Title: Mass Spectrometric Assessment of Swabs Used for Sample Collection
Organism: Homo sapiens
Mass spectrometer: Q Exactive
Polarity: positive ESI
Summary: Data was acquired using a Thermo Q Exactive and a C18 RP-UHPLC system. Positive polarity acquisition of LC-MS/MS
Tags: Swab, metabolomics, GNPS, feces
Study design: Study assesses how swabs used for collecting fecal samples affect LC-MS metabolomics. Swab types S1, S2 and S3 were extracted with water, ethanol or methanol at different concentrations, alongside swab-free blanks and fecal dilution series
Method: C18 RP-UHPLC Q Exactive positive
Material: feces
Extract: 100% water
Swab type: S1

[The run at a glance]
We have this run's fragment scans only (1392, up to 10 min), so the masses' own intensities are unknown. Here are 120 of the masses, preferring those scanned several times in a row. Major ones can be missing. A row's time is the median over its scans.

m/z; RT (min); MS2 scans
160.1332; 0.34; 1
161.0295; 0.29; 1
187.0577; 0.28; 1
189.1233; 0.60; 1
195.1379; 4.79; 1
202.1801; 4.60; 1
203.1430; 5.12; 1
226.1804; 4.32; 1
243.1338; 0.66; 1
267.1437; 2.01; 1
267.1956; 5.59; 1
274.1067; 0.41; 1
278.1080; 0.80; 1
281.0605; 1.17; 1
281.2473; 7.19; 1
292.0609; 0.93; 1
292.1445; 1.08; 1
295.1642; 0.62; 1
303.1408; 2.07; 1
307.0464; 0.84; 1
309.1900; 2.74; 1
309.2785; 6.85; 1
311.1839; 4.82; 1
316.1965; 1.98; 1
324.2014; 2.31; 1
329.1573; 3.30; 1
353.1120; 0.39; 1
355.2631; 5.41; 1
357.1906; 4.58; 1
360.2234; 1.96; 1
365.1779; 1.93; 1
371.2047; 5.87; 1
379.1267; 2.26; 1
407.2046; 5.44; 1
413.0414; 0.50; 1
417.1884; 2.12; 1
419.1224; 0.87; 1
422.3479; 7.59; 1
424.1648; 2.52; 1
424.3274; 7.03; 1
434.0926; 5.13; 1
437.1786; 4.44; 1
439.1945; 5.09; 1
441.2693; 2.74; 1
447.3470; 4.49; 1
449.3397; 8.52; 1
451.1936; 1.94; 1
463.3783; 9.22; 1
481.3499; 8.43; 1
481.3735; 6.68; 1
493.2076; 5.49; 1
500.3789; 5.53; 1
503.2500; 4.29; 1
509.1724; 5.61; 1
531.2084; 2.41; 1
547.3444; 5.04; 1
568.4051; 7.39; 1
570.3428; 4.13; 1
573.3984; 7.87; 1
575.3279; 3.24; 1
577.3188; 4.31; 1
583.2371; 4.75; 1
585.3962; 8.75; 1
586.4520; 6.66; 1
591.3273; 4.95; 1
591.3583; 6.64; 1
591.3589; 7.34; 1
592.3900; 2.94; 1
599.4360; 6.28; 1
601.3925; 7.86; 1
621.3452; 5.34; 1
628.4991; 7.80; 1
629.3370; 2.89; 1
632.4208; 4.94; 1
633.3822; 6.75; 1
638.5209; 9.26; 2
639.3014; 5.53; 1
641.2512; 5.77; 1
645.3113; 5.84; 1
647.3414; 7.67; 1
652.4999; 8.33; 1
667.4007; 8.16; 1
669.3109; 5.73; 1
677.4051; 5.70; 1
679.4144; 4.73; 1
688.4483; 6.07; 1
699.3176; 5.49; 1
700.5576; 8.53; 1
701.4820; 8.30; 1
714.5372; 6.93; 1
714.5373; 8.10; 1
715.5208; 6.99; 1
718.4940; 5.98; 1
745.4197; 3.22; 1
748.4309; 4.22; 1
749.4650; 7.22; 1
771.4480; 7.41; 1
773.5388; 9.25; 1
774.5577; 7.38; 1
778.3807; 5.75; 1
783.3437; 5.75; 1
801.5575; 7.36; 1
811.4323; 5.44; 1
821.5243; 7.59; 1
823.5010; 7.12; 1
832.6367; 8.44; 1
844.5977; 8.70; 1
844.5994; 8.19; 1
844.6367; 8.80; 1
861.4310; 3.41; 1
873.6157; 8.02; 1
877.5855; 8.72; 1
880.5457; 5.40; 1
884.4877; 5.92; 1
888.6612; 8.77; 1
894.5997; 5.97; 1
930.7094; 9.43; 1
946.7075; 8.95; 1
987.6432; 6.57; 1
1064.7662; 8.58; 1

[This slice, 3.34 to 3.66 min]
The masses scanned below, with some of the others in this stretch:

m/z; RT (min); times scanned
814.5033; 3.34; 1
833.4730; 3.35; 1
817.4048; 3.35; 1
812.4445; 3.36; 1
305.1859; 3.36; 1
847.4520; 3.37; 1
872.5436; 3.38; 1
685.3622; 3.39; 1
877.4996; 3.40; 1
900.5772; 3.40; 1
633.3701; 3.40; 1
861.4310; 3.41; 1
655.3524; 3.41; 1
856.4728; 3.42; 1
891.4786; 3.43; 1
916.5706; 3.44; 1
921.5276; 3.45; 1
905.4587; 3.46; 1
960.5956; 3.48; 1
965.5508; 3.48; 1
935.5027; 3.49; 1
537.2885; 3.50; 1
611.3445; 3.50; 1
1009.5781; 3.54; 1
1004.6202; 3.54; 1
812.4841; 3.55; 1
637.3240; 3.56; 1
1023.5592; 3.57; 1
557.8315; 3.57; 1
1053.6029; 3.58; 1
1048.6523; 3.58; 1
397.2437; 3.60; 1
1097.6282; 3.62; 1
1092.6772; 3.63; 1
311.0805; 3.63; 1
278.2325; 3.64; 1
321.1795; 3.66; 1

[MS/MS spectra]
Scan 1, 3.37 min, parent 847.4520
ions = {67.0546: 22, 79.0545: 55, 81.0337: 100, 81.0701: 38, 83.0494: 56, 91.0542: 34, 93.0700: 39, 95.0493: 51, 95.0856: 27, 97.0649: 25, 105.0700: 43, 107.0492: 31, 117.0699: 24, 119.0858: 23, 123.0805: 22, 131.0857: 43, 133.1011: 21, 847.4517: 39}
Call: Small ions: 131.0857 C10H11+, 123.0805 C8H11O+, 119.0858 C9H11+, 117.0699 C9H9+, 107.0492 C7H7O+, 105.0700 C8H9+, 97.0649 C6H9O+, 95.0856 C7H11+, 95.0493 C6H7O+, 93.0700 C7H9+, 91.0542 C7H7+, 83.0494 C5H7O+, 81.0701 C6H9+, 81.0337 C5H5O+, 79.0545 C6H7+, 67.0546 C5H7+. Commonly read as 91.0542 (benzyl or tropylium), though other structures fit. No confident formula. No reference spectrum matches.

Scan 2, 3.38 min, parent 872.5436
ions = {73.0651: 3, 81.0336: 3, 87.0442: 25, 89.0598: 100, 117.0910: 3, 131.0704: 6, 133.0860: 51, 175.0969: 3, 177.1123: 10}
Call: [M+NH4]+ of C38H78O20, probably OCCOCCOCCOCCOCCOCCOCCOCCOCCOCCOCCOCCOCCOCCOCCOCCOCCOCCOCCO. Confidence 0.73.
Ranked candidates for C38H78O20 [M+NH4]+: OCCOCCOCCOCCOCCOCCOCCOCCOCCOCCOCCOCCOCCOCCOCCOCCOCCOCCOCCO: 0.73 | none of these: 0.27
Annotated peaks: 87.0442 C4H7O2+ | 89.0598 C4H9O2+ from *CCOCCO | 131.0704 C6H11O3+

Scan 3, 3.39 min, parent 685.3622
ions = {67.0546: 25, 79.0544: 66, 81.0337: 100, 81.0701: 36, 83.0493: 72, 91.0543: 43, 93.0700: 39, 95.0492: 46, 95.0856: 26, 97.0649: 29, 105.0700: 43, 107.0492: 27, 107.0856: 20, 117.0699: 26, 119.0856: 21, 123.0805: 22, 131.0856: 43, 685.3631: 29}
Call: Tentative composition C29H58NaO16+. This ion alone may not settle the call. Confidence 0.72.
Annotated peaks: 67.0546 C5H7+ | 79.0544 C6H7+ | 81.0337 C5H5O+ | 81.0701 C6H9+ | 83.0493 C5H7O+ | 91.0543 C7H7+ | 93.0700 C7H9+ | 95.0492 C6H7O+ | 95.0856 C7H11+ | 97.0649 C6H9O+ | 105.0700 C8H9+ | 107.0492 C7H7O+ | 107.0856 C8H11+ | 117.0699 C9H9+ | 119.0856 C9H11+ | 123.0805 C8H11O+ | 131.0856 C10H11+ | 685.3631 C29H58NaO16+ (precursor)

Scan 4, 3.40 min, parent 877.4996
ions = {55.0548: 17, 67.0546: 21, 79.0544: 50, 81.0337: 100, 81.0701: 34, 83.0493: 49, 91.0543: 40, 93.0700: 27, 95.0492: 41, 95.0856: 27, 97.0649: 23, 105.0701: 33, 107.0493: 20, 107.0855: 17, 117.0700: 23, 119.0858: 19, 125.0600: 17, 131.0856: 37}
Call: Appears at about the same time as scan 2, and the two masses fit one molecule, C38H78O20, as [M+NH4]+ there and [M+Na]+ here. Tentatively OCCOCCOCCOCCOCCOCCOCCOCCOCCOCCOCCOCCOCCOCCOCCOCCOCCOCCOCCO (C38H78O20, [M+Na]+). This ion alone may not settle the call. Confidence 0.63.
Annotated peaks: 55.0548 C4H7+ | 67.0546 C5H7+ | 79.0544 C6H7+ | 81.0337 C5H5O+ | 81.0701 C6H9+ | 83.0493 C5H7O+ | 91.0543 C7H7+ | 93.0700 C7H9+ | 95.0492 C6H7O+ | 95.0856 C7H11+ | 97.0649 C6H9O+ | 105.0701 C8H9+ | 107.0493 C7H7O+ | 107.0855 C8H11+ | 117.0700 C9H9+ | 119.0858 C9H11+ | 125.0600 C7H9O2+ | 131.0856 C10H11+

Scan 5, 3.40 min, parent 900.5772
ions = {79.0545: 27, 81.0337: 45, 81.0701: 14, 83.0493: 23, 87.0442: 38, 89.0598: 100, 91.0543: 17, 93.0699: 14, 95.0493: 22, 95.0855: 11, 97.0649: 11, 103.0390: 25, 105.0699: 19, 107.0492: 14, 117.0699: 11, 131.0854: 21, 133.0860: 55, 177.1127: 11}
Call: Small ions: 131.0854 C10H11+, 117.0699 C9H9+, 107.0492 C7H7O+, 105.0699 C8H9+, 103.0390 C4H7O3+, 97.0649 C6H9O+, 95.0855 C7H11+, 95.0493 C6H7O+, 93.0699 C7H9+, 91.0543 C7H7+, 89.0598 C4H9O2+, 87.0442 C4H7O2+, 83.0493 C5H7O+, 81.0701 C6H9+, 81.0337 C5H5O+, 79.0545 C6H7+. Commonly read as 91.0543 (benzyl or tropylium), 89.0598 (polyethylene glycol unit), though other structures fit. No confident formula. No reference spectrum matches.

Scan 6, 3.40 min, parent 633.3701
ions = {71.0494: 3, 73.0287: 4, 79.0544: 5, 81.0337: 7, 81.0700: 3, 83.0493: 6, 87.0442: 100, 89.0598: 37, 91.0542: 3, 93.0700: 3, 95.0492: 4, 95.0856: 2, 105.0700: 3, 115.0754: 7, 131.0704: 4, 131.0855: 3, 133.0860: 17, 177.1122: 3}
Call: Tentative composition C28H57O15+. Confidence 0.66.
Ranked candidates for C28H56O15 [M+H]+: CC(=O)OCCOCCOCCOCCOCCOCCOCCOCCOCCOCCOCCOCCOCCO: 0.35 | COC(=O)CCOCCOCCOCCOCCOCCOCCOCCOCCOCCOCCOCCOCCO: 0.19 | none of these: 0.46
Annotated peaks: 79.0544 C6H7+ | 81.0337 C5H5O+ | 83.0493 C5H7O+ | 87.0442 C4H7O2+ | 89.0598 C4H9O2+ | 115.0754 C6H11O2+

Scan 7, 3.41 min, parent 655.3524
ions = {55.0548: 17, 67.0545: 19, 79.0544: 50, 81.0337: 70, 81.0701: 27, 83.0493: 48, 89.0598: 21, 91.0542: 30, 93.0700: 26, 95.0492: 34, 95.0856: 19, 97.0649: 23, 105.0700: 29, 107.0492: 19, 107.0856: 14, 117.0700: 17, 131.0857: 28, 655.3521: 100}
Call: Ranked ion formulas (unconfirmed): C30H55O15+, score 0.74. The first would be C30H54O15 as [M+H]+. If C30H55O15+: peaks explained: 131.0857 C10H11+, 117.0700 C9H9+, 107.0856 C8H11+, 107.0492 C7H7O+, 105.0700 C8H9+, 97.0649 C6H9O+, 95.0856 C7H11+, 95.0492 C6H7O+, 93.0700 C7H9+, 91.0542 C7H7+, 89.0598 C4H9O2+, 83.0493 C5H7O+, 81.0701 C6H9+, 81.0337 C5H5O+, 79.0544 C6H7+, 67.0545 C5H7+, 55.0548 C4H7+. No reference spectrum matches.

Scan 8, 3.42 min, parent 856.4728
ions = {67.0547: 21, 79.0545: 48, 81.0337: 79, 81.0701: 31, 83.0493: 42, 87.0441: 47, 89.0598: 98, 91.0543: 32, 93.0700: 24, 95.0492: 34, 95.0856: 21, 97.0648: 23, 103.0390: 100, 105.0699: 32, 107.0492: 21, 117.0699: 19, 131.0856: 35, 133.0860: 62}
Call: Small ions: 131.0856 C10H11+, 117.0699 C9H9+, 107.0492 C7H7O+, 105.0699 C8H9+, 103.0390 C4H7O3+, 97.0648 C6H9O+, 95.0856 C7H11+, 95.0492 C6H7O+, 93.0700 C7H9+, 91.0543 C7H7+, 89.0598 C4H9O2+, 87.0441 C4H7O2+, 83.0493 C5H7O+, 81.0701 C6H9+, 81.0337 C5H5O+, 79.0545 C6H7+, 67.0547 C5H7+. Commonly read as 91.0543 (benzyl or tropylium), 89.0598 (polyethylene glycol unit), though other structures fit. No confident formula. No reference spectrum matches.

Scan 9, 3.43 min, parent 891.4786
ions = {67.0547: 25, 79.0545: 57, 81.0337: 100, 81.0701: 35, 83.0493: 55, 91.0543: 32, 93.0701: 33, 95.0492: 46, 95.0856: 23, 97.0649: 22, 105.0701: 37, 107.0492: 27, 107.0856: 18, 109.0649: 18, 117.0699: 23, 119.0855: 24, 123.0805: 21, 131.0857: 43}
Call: Small ions: 131.0857 C10H11+, 123.0805 C8H11O+, 119.0855 C9H11+, 117.0699 C9H9+, 109.0649 C7H9O+, 107.0856 C8H11+, 107.0492 C7H7O+, 105.0701 C8H9+, 97.0649 C6H9O+, 95.0856 C7H11+, 95.0492 C6H7O+, 93.0701 C7H9+, 91.0543 C7H7+, 83.0493 C5H7O+, 81.0701 C6H9+, 81.0337 C5H5O+, 79.0545 C6H7+, 67.0547 C5H7+. Commonly read as 91.0543 (benzyl or tropylium), though other structures fit. No confident formula. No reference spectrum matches.

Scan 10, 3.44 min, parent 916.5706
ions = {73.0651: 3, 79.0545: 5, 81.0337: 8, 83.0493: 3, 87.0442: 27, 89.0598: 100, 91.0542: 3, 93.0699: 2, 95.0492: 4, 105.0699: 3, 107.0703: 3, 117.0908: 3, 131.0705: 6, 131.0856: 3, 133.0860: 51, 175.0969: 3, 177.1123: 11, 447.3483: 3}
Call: [M+NH4]+ of C40H82O21, probably OCCOCCOCCOCCOCCOCCOCCOCCOCCOCCOCCOCCOCCOCCOCCOCCOCCOCCOCCOCCO. A better scan would help confirm this. Confidence 0.72.
Ranked candidates for C40H82O21 [M+NH4]+: OCCOCCOCCOCCOCCOCCOCCOCCOCCOCCOCCOCCOCCOCCOCCOCCOCCOCCOCCOCCO: 0.72 | none of these: 0.28
Annotated peaks: 79.0545 C6H7+ | 81.0337 C5H5O+ | 87.0442 C4H7O2+ | 89.0598 C4H9O2+ from *CCOCCO | 131.0705 C6H11O3+

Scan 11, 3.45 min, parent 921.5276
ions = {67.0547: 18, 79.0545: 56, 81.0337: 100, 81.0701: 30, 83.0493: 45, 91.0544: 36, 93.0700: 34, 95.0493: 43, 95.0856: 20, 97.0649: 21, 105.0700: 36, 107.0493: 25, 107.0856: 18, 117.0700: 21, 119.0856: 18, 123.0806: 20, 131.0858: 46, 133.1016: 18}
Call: Comes out with scan 10, and together they fit one molecule, C40H82O21, as [M+NH4]+ there and [M+Na]+ here. The ion is then C40H82NaO21+.
Annotated peaks: 67.0547 C5H7+ | 79.0545 C6H7+ | 81.0337 C5H5O+ | 81.0701 C6H9+ | 83.0493 C5H7O+ | 91.0544 C7H7+ | 93.0700 C7H9+ | 95.0493 C6H7O+ | 95.0856 C7H11+ | 97.0649 C6H9O+ | 105.0700 C8H9+ | 107.0493 C7H7O+ | 107.0856 C8H11+ | 117.0700 C9H9+ | 119.0856 C9H11+ | 123.0806 C8H11O+ | 131.0858 C10H11+

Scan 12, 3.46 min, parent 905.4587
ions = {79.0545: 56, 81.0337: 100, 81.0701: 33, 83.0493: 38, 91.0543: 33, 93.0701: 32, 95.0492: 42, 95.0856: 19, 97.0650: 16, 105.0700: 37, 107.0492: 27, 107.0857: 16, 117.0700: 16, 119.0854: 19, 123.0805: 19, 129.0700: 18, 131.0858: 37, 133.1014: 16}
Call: Small ions: 131.0858 C10H11+, 129.0700 C10H9+, 123.0805 C8H11O+, 119.0854 C9H11+, 117.0700 C9H9+, 107.0857 C8H11+, 107.0492 C7H7O+, 105.0700 C8H9+, 97.0650 C6H9O+, 95.0856 C7H11+, 95.0492 C6H7O+, 93.0701 C7H9+, 91.0543 C7H7+, 83.0493 C5H7O+, 81.0701 C6H9+, 81.0337 C5H5O+, 79.0545 C6H7+. Commonly read as 91.0543 (benzyl or tropylium), though other structures fit. No confident formula. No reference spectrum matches.

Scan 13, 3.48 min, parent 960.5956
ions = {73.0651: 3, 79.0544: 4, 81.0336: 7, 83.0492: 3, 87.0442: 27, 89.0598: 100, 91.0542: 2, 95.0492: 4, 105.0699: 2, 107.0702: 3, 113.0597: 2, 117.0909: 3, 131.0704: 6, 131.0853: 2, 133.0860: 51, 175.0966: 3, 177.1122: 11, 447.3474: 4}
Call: [M+NH4]+ of C42H86O22, probably OCCOCCOCCOCCOCCOCCOCCOCCOCCOCCOCCOCCOCCOCCOCCOCCOCCOCCOCCOCCOCCO. Confidence 0.72. Class: Organooxygen compounds. A better scan would help confirm this.
Ranked candidates for C42H86O22 [M+NH4]+: OCCOCCOCCOCCOCCOCCOCCOCCOCCOCCOCCOCCOCCOCCOCCOCCOCCOCCOCCOCCOCCO: 0.72 | none of these: 0.28
Annotated peaks: 81.0336 C5H5O+ | 87.0442 C4H7O2+ | 89.0598 C4H9O2+ from *CCOCCO | 131.0704 C6H11O3+

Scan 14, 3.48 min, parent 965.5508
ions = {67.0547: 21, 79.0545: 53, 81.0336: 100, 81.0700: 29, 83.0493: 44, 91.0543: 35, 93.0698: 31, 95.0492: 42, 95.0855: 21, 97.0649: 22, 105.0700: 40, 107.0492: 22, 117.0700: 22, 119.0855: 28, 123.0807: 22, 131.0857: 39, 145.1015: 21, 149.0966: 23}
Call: Appears at about the same time as scan 13, and together they fit one molecule, C42H86O22, as [M+NH4]+ there and [M+Na]+ here. Without that clue: Ion C44H85O22+, likely [2M+H]+ of C22H42O11; structure open. This ion alone may not settle the call. Confidence 0.77.
Annotated peaks: 67.0547 C5H7+ | 79.0545 C6H7+ | 81.0336 C5H5O+ | 81.0700 C6H9+ | 83.0493 C5H7O+ | 91.0543 C7H7+ | 93.0698 C7H9+ | 95.0492 C6H7O+ | 95.0855 C7H11+ | 97.0649 C6H9O+ | 105.0700 C8H9+ | 107.0492 C7H7O+ | 117.0700 C9H9+ | 119.0855 C9H11+ | 123.0807 C8H11O+ | 131.0857 C10H11+ | 145.1015 C11H13+ | 149.0966 C10H13O+

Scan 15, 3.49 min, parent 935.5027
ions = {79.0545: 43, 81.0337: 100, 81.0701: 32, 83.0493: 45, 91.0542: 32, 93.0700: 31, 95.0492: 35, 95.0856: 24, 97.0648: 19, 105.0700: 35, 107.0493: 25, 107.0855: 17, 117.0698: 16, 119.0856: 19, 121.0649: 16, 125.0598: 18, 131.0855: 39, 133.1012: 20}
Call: Small ions: 131.0855 C10H11+, 125.0598 C7H9O2+, 121.0649 C8H9O+, 119.0856 C9H11+, 117.0698 C9H9+, 107.0855 C8H11+, 107.0493 C7H7O+, 105.0700 C8H9+, 97.0648 C6H9O+, 95.0856 C7H11+, 95.0492 C6H7O+, 93.0700 C7H9+, 91.0542 C7H7+, 83.0493 C5H7O+, 81.0701 C6H9+, 81.0337 C5H5O+, 79.0545 C6H7+. Commonly read as 91.0542 (benzyl or tropylium), though other structures fit. No confident formula. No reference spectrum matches.

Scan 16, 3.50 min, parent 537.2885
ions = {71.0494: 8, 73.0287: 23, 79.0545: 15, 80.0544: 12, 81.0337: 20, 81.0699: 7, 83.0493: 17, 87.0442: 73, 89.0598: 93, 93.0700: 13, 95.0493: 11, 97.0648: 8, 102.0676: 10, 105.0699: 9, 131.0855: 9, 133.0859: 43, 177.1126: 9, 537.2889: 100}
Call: Small ions: 131.0855 C10H11+, 105.0699 C8H9+, 97.0648 C6H9O+, 95.0493 C6H7O+, 93.0700 C7H9+, 89.0598 C4H9O2+, 87.0442 C4H7O2+, 83.0493 C5H7O+, 81.0699 C6H9+, 81.0337 C5H5O+, 79.0545 C6H7+, 73.0287 C3H5O2+, 71.0494 C4H7O+. Commonly read as 89.0598 (polyethylene glycol unit), though other structures fit. Ranked ion formulas (unconfirmed): C25H45O12+, score 0.24. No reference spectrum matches.

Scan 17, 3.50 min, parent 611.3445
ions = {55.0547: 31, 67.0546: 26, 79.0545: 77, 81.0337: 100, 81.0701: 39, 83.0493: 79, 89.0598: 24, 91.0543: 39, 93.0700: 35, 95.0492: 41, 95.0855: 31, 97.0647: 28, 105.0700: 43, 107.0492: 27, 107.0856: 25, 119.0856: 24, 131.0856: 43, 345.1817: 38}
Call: Ion C33H47N4O7+, likely [M+H]+ of C33H46N4O7; structure open. A better scan would help confirm this. Confidence 0.81.
Ranked candidates for C33H46N4O7 [M+H]+: CCC1C(C=C2NC(Cc3[nH]c(CC4NC(=O)C(C(C)O)=C4C)c(C)c3CCC(=O)O)=C(CCC(=O)O)C2C)NC(=O)C1C: 0.07 | CCC1C(CC2=NC(Cc3[nH]c(CC4NC(=O)C(CCO)=C4C)c(C)c3CCC(=O)O)C(CCC(=O)O)=C2C)NC(=O)C1C (in silico): 0.05 | CCC1=C(C)C(Cc2[nH]c(Cc3[nH]c(CC4NC(=O)C(C)C4CCO)c(C)c3CCC(=O)O)c(CCC(=O)O)c2C)NC1=O (in silico): 0.03 | none of these: 0.85
Annotated peaks: 55.0547 C4H7+ | 67.0546 C5H7+ | 79.0545 C6H7+ | 81.0337 C5H5O+ | 81.0701 C6H9+ | 83.0493 C5H7O+ | 91.0543 C7H7+ | 93.0700 C7H9+ | 95.0492 C6H7O+ | 95.0855 C7H11+ | 97.0647 C6H9O+ | 105.0700 C8H9+ | 107.0492 C7H7O+ | 107.0856 C8H11+ | 119.0856 C9H11+ | 131.0856 C10H11+ | 345.1817 C19H25N2O4+

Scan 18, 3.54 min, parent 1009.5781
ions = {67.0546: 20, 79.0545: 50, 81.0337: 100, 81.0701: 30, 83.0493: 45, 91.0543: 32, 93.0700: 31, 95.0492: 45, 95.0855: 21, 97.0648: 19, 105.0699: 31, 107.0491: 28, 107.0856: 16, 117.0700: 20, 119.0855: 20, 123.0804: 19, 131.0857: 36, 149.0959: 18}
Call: Tentatively OCCOCCOCCOCCOCCOCCOCCOCCOCCOCCOCCOCCOCCOCCOCCOCCOCCOCCOCCOCCOCCOCCO (C44H90O23, [M+Na]+). This ion alone may not settle the call. Confidence 0.57.
Annotated peaks: 67.0546 C5H7+ | 79.0545 C6H7+ | 81.0337 C5H5O+ | 81.0701 C6H9+ | 83.0493 C5H7O+ | 91.0543 C7H7+ | 93.0700 C7H9+ | 95.0492 C6H7O+ | 95.0855 C7H11+ | 97.0648 C6H9O+ | 105.0699 C8H9+ | 107.0491 C7H7O+ | 107.0856 C8H11+ | 117.0700 C9H9+ | 119.0855 C9H11+ | 123.0804 C8H11O+ | 131.0857 C10H11+ | 149.0959 C10H13O+

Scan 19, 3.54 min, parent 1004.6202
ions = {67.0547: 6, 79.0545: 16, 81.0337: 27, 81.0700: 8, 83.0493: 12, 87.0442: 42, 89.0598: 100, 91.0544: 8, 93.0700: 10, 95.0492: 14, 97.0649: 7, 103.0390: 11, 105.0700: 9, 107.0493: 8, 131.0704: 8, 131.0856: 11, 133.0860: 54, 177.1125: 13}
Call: Comes out with scan 18, and together they fit one molecule, C44H90O23, as [M+Na]+ there and [M+NH4]+ here. [M+NH4]+ of C44H90O23, probably OCCOCCOCCOCCOCCOCCOCCOCCOCCOCCOCCOCCOCCOCCOCCOCCOCCOCCOCCOCCOCCOCCO. Confidence 0.70. Class: Organooxygen compounds. A better scan would help confirm this.
Ranked candidates for C44H90O23 [M+NH4]+: OCCOCCOCCOCCOCCOCCOCCOCCOCCOCCOCCOCCOCCOCCOCCOCCOCCOCCOCCOCCOCCOCCO: 0.70 | none of these: 0.30
Annotated peaks: 67.0547 C5H7+ | 79.0545 C6H7+ | 81.0337 C5H5O+ | 81.0700 C6H9+ | 83.0493 C5H7O+ | 87.0442 C4H7O2+ | 89.0598 C4H9O2+ from *CCOCCO | 91.0544 C7H7+ | 93.0700 C7H9+ | 95.0492 C6H7O+ | 97.0649 C6H9O+ | 103.0390 C4H7O3+ | 105.0700 C8H9+ | 107.0493 C7H7O+ | 131.0704 C6H11O3+ | 131.0856 C10H11+

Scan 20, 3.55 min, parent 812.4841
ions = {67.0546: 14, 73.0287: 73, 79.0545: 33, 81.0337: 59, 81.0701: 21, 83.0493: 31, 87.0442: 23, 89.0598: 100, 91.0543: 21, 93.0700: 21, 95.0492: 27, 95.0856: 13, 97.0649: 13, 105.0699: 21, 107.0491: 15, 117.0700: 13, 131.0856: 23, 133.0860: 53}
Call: Tentative composition C35H74NO19+. A better scan would help confirm this. Confidence 0.73.
Ranked candidates for C35H70O19 [M+NH4]+: O=COCCOCCOCCOCCOCCOCCOCCOCCOCCOCCOCCOCCOCCOCCOCCOCCOCCO (in silico): 0.08 | COC(=O)COCCOCCOCCOCCOCCOCCOCCOCCOCCOCCOCCOCCOCCOCCOCCOCCO: 0.06 | O=C(O)CCOCCOCCOCCOCCOCCOCCOCCOCCOCCOCCOCCOCCOCCOCCOCCOCCO: 0.05 | none of these: 0.81
Annotated peaks: 67.0546 C5H7+ | 73.0287 C3H5O2+ | 79.0545 C6H7+ | 81.0337 C5H5O+ | 81.0701 C6H9+ | 83.0493 C5H7O+ | 87.0442 C4H7O2+ | 89.0598 C4H9O2+ | 91.0543 C7H7+ | 93.0700 C7H9+ | 95.0492 C6H7O+ | 95.0856 C7H11+ | 97.0649 C6H9O+ | 105.0699 C8H9+ | 107.0491 C7H7O+ | 117.0700 C9H9+ | 131.0856 C10H11+

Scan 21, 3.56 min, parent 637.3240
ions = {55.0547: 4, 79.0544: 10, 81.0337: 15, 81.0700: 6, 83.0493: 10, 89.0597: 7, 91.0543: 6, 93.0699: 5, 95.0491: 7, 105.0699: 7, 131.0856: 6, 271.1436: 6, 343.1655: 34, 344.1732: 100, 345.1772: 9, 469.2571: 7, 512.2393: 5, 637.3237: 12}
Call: Small ions: 131.0856 C10H11+, 105.0699 C8H9+, 95.0491 C6H7O+, 93.0699 C7H9+, 91.0543 C7H7+, 89.0597 C4H9O2+, 83.0493 C5H7O+, 81.0700 C6H9+, 81.0337 C5H5O+, 79.0544 C6H7+. No confident formula. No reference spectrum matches.

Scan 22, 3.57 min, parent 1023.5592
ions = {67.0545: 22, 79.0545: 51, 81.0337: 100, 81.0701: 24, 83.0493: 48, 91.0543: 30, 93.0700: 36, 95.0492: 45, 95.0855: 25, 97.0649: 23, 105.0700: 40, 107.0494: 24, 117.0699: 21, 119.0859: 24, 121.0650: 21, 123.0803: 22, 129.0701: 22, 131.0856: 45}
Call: Small ions: 131.0856 C10H11+, 129.0701 C10H9+, 123.0803 C8H11O+, 121.0650 C8H9O+, 119.0859 C9H11+, 117.0699 C9H9+, 107.0494 C7H7O+, 105.0700 C8H9+, 97.0649 C6H9O+, 95.0855 C7H11+, 95.0492 C6H7O+, 93.0700 C7H9+, 91.0543 C7H7+, 83.0493 C5H7O+, 81.0701 C6H9+, 81.0337 C5H5O+, 79.0545 C6H7+, 67.0545 C5H7+. Commonly read as 91.0543 (benzyl or tropylium), though other structures fit. No confident formula. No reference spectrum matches.

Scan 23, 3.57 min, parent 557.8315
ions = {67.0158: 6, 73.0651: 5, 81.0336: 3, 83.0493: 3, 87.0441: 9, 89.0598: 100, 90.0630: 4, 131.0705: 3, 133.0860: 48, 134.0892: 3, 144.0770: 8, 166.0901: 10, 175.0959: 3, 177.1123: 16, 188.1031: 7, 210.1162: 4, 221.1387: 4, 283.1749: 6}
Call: Small ions: 144.0770 C5H10N3O2+, 89.0598 C4H9O2+, 87.0441 C4H7O2+. Commonly read as 89.0598 (polyethylene glycol unit), though other structures fit. No confident formula. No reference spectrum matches.

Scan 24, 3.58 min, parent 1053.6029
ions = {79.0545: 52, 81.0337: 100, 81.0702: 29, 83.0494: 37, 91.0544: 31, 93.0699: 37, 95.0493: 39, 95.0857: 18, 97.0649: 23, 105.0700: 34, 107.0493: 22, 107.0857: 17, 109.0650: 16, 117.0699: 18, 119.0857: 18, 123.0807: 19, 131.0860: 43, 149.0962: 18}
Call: Tentatively O=C(CCCCCCC(=O)OCCOCCOCCOCCO)OCCOCCOCCOCCO (C24H46O12, [2M+H]+). This ion alone may not settle the call. Confidence 0.66.
Annotated peaks: 79.0545 C6H7+ | 81.0337 C5H5O+ | 81.0702 C6H9+ | 83.0494 C5H7O+ | 91.0544 C7H7+ | 93.0699 C7H9+ | 95.0493 C6H7O+ | 95.0857 C7H11+ | 97.0649 C6H9O+ | 105.0700 C8H9+ | 107.0493 C7H7O+ | 107.0857 C8H11+ | 109.0650 C7H9O+ | 117.0699 C9H9+ | 119.0857 C9H11+ | 123.0807 C8H11O+ | 131.0860 C10H11+ | 149.0962 C10H13O+

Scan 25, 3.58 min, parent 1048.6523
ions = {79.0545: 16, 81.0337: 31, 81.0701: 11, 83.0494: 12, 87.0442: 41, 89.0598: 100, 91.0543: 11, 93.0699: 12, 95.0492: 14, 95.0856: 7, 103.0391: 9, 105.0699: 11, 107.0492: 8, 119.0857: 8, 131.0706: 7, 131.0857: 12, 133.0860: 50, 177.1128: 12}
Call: Small ions: 131.0857 C10H11+, 131.0706 C6H11O3+, 119.0857 C9H11+, 107.0492 C7H7O+, 105.0699 C8H9+, 103.0391 C4H7O3+, 95.0856 C7H11+, 95.0492 C6H7O+, 93.0699 C7H9+, 91.0543 C7H7+, 89.0598 C4H9O2+, 87.0442 C4H7O2+, 83.0494 C5H7O+, 81.0701 C6H9+, 81.0337 C5H5O+, 79.0545 C6H7+. Commonly read as 89.0598 (polyethylene glycol unit), though other structures fit. No confident formula. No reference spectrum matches.

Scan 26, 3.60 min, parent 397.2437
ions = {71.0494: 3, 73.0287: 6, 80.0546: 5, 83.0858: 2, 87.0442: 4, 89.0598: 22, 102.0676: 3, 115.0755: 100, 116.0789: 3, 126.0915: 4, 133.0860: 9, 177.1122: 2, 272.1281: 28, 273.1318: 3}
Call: Small ions: 115.0755 C6H11O2+, 89.0598 C4H9O2+, 73.0287 C3H5O2+. Commonly read as 89.0598 (polyethylene glycol unit), though other structures fit. Ranked ion formulas (unconfirmed): C18H37O9+, score 0.33; C19H33N4O5+, score 0.30. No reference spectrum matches.

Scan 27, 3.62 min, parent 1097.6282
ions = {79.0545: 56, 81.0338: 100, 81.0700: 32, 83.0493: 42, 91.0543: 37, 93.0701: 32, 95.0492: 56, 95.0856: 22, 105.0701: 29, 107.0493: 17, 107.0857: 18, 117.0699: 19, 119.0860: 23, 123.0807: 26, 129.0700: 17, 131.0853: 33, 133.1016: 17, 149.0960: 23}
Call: Small ions: 149.0960 C10H13O+, 131.0853 C10H11+, 129.0700 C10H9+, 123.0807 C8H11O+, 119.0860 C9H11+, 117.0699 C9H9+, 107.0857 C8H11+, 107.0493 C7H7O+, 105.0701 C8H9+, 95.0856 C7H11+, 95.0492 C6H7O+, 93.0701 C7H9+, 91.0543 C7H7+, 83.0493 C5H7O+, 81.0700 C6H9+, 81.0338 C5H5O+, 79.0545 C6H7+. Commonly read as 91.0543 (benzyl or tropylium), though other structures fit. No confident formula. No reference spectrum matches.

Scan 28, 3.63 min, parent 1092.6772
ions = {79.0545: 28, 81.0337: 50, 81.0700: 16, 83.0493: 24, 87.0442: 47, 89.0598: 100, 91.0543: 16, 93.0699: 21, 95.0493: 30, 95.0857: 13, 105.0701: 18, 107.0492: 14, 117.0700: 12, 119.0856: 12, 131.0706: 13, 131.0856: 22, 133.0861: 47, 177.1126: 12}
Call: Small ions: 131.0856 C10H11+, 131.0706 C6H11O3+, 119.0856 C9H11+, 117.0700 C9H9+, 107.0492 C7H7O+, 105.0701 C8H9+, 95.0857 C7H11+, 95.0493 C6H7O+, 93.0699 C7H9+, 91.0543 C7H7+, 89.0598 C4H9O2+, 87.0442 C4H7O2+, 83.0493 C5H7O+, 81.0700 C6H9+, 81.0337 C5H5O+, 79.0545 C6H7+. Commonly read as 91.0543 (benzyl or tropylium), 89.0598 (polyethylene glycol unit), though other structures fit. No confident formula. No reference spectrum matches.

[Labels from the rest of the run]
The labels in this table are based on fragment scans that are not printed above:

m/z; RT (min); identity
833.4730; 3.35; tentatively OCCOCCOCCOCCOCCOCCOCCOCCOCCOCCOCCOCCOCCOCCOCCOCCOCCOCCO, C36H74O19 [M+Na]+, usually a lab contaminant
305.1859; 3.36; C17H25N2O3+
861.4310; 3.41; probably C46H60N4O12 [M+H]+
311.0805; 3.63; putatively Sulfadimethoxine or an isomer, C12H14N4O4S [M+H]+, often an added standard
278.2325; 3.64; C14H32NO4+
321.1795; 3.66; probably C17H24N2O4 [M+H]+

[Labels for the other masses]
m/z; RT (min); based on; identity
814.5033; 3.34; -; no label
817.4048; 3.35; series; likely an ethoxylated polymer, in a series with steps of C2H4O
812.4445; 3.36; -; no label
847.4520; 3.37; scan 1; no label
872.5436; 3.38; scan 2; likely OCCOCCOCCOCCOCCOCCOCCOCCOCCOCCOCCOCCOCCOCCOCCOCCOCCOCCOCCO, C38H78O20 [M+NH4]+, usually a lab contaminant
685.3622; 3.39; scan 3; tentatively C29H58NaO16+
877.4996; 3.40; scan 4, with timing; probably [M+Na]+ of the molecule that gives 872.5436 (C38H78O20), usually a lab contaminant
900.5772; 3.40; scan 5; no label
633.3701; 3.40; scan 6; tentatively C28H57O15+
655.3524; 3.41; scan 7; no label
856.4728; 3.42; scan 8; no label
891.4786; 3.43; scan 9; no label
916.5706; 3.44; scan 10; likely OCCOCCOCCOCCOCCOCCOCCOCCOCCOCCOCCOCCOCCOCCOCCOCCOCCOCCOCCOCCO, C40H82O21 [M+NH4]+, usually a lab contaminant
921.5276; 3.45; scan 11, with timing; probably [M+Na]+ of the molecule that gives 916.5706 (C40H82O21), usually a lab contaminant
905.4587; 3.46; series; likely an ethoxylated polymer, in a series with steps of C2H4O
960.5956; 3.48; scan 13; likely OCCOCCOCCOCCOCCOCCOCCOCCOCCOCCOCCOCCOCCOCCOCCOCCOCCOCCOCCOCCOCCO, C42H86O22 [M+NH4]+, usually a lab contaminant
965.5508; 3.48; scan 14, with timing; probably C22H42O11 [2M+H]+, though it may just be [M+Na]+ of the molecule that gives 960.5956 (C42H86O22), usually a lab contaminant
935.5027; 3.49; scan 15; no label
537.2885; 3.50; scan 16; no label
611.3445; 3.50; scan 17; probably C33H46N4O7 [M+H]+
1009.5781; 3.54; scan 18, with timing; probably [M+Na]+ of the molecule that gives 1004.6202 (C44H90O23), usually a lab contaminant
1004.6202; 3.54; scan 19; likely OCCOCCOCCOCCOCCOCCOCCOCCOCCOCCOCCOCCOCCOCCOCCOCCOCCOCCOCCOCCOCCOCCO, C44H90O23 [M+NH4]+, usually a lab contaminant
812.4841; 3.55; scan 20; tentatively C35H74NO19+
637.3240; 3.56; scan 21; no label
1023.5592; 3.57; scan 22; no label
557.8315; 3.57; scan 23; no label
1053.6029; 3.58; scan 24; tentatively O=C(CCCCCCC(=O)OCCOCCOCCOCCO)OCCOCCOCCOCCO, C24H46O12 [2M+H]+, usually a lab contaminant
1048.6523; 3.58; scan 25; no label
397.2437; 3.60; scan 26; no label
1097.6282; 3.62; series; likely an ethoxylated polymer, in a series with steps of C2H4O
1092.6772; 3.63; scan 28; no label

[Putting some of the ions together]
- At 3.38 min, 2 masses probably come from one molecule, likely OCCOCCOCCOCCOCCOCCOCCOCCOCCOCCOCCOCCOCCOCCOCCOCCOCCOCCOCCO (C38H78O20), usually a lab contaminant: 872.5436 [M+NH4]+ and 877.4996 [M+Na]+.
- At 3.44 min, 2 masses probably come from one molecule, likely OCCOCCOCCOCCOCCOCCOCCOCCOCCOCCOCCOCCOCCOCCOCCOCCOCCOCCOCCOCCO (C40H82O21), usually a lab contaminant: 916.5706 [M+NH4]+ and 921.5276 [M+Na]+.
- At 3.54 min, 2 masses probably come from one molecule, likely OCCOCCOCCOCCOCCOCCOCCOCCOCCOCCOCCOCCOCCOCCOCCOCCOCCOCCOCCOCCOCCOCCO (C44H90O23), usually a lab contaminant: 1004.6202 [M+NH4]+ and 1009.5781 [M+Na]+.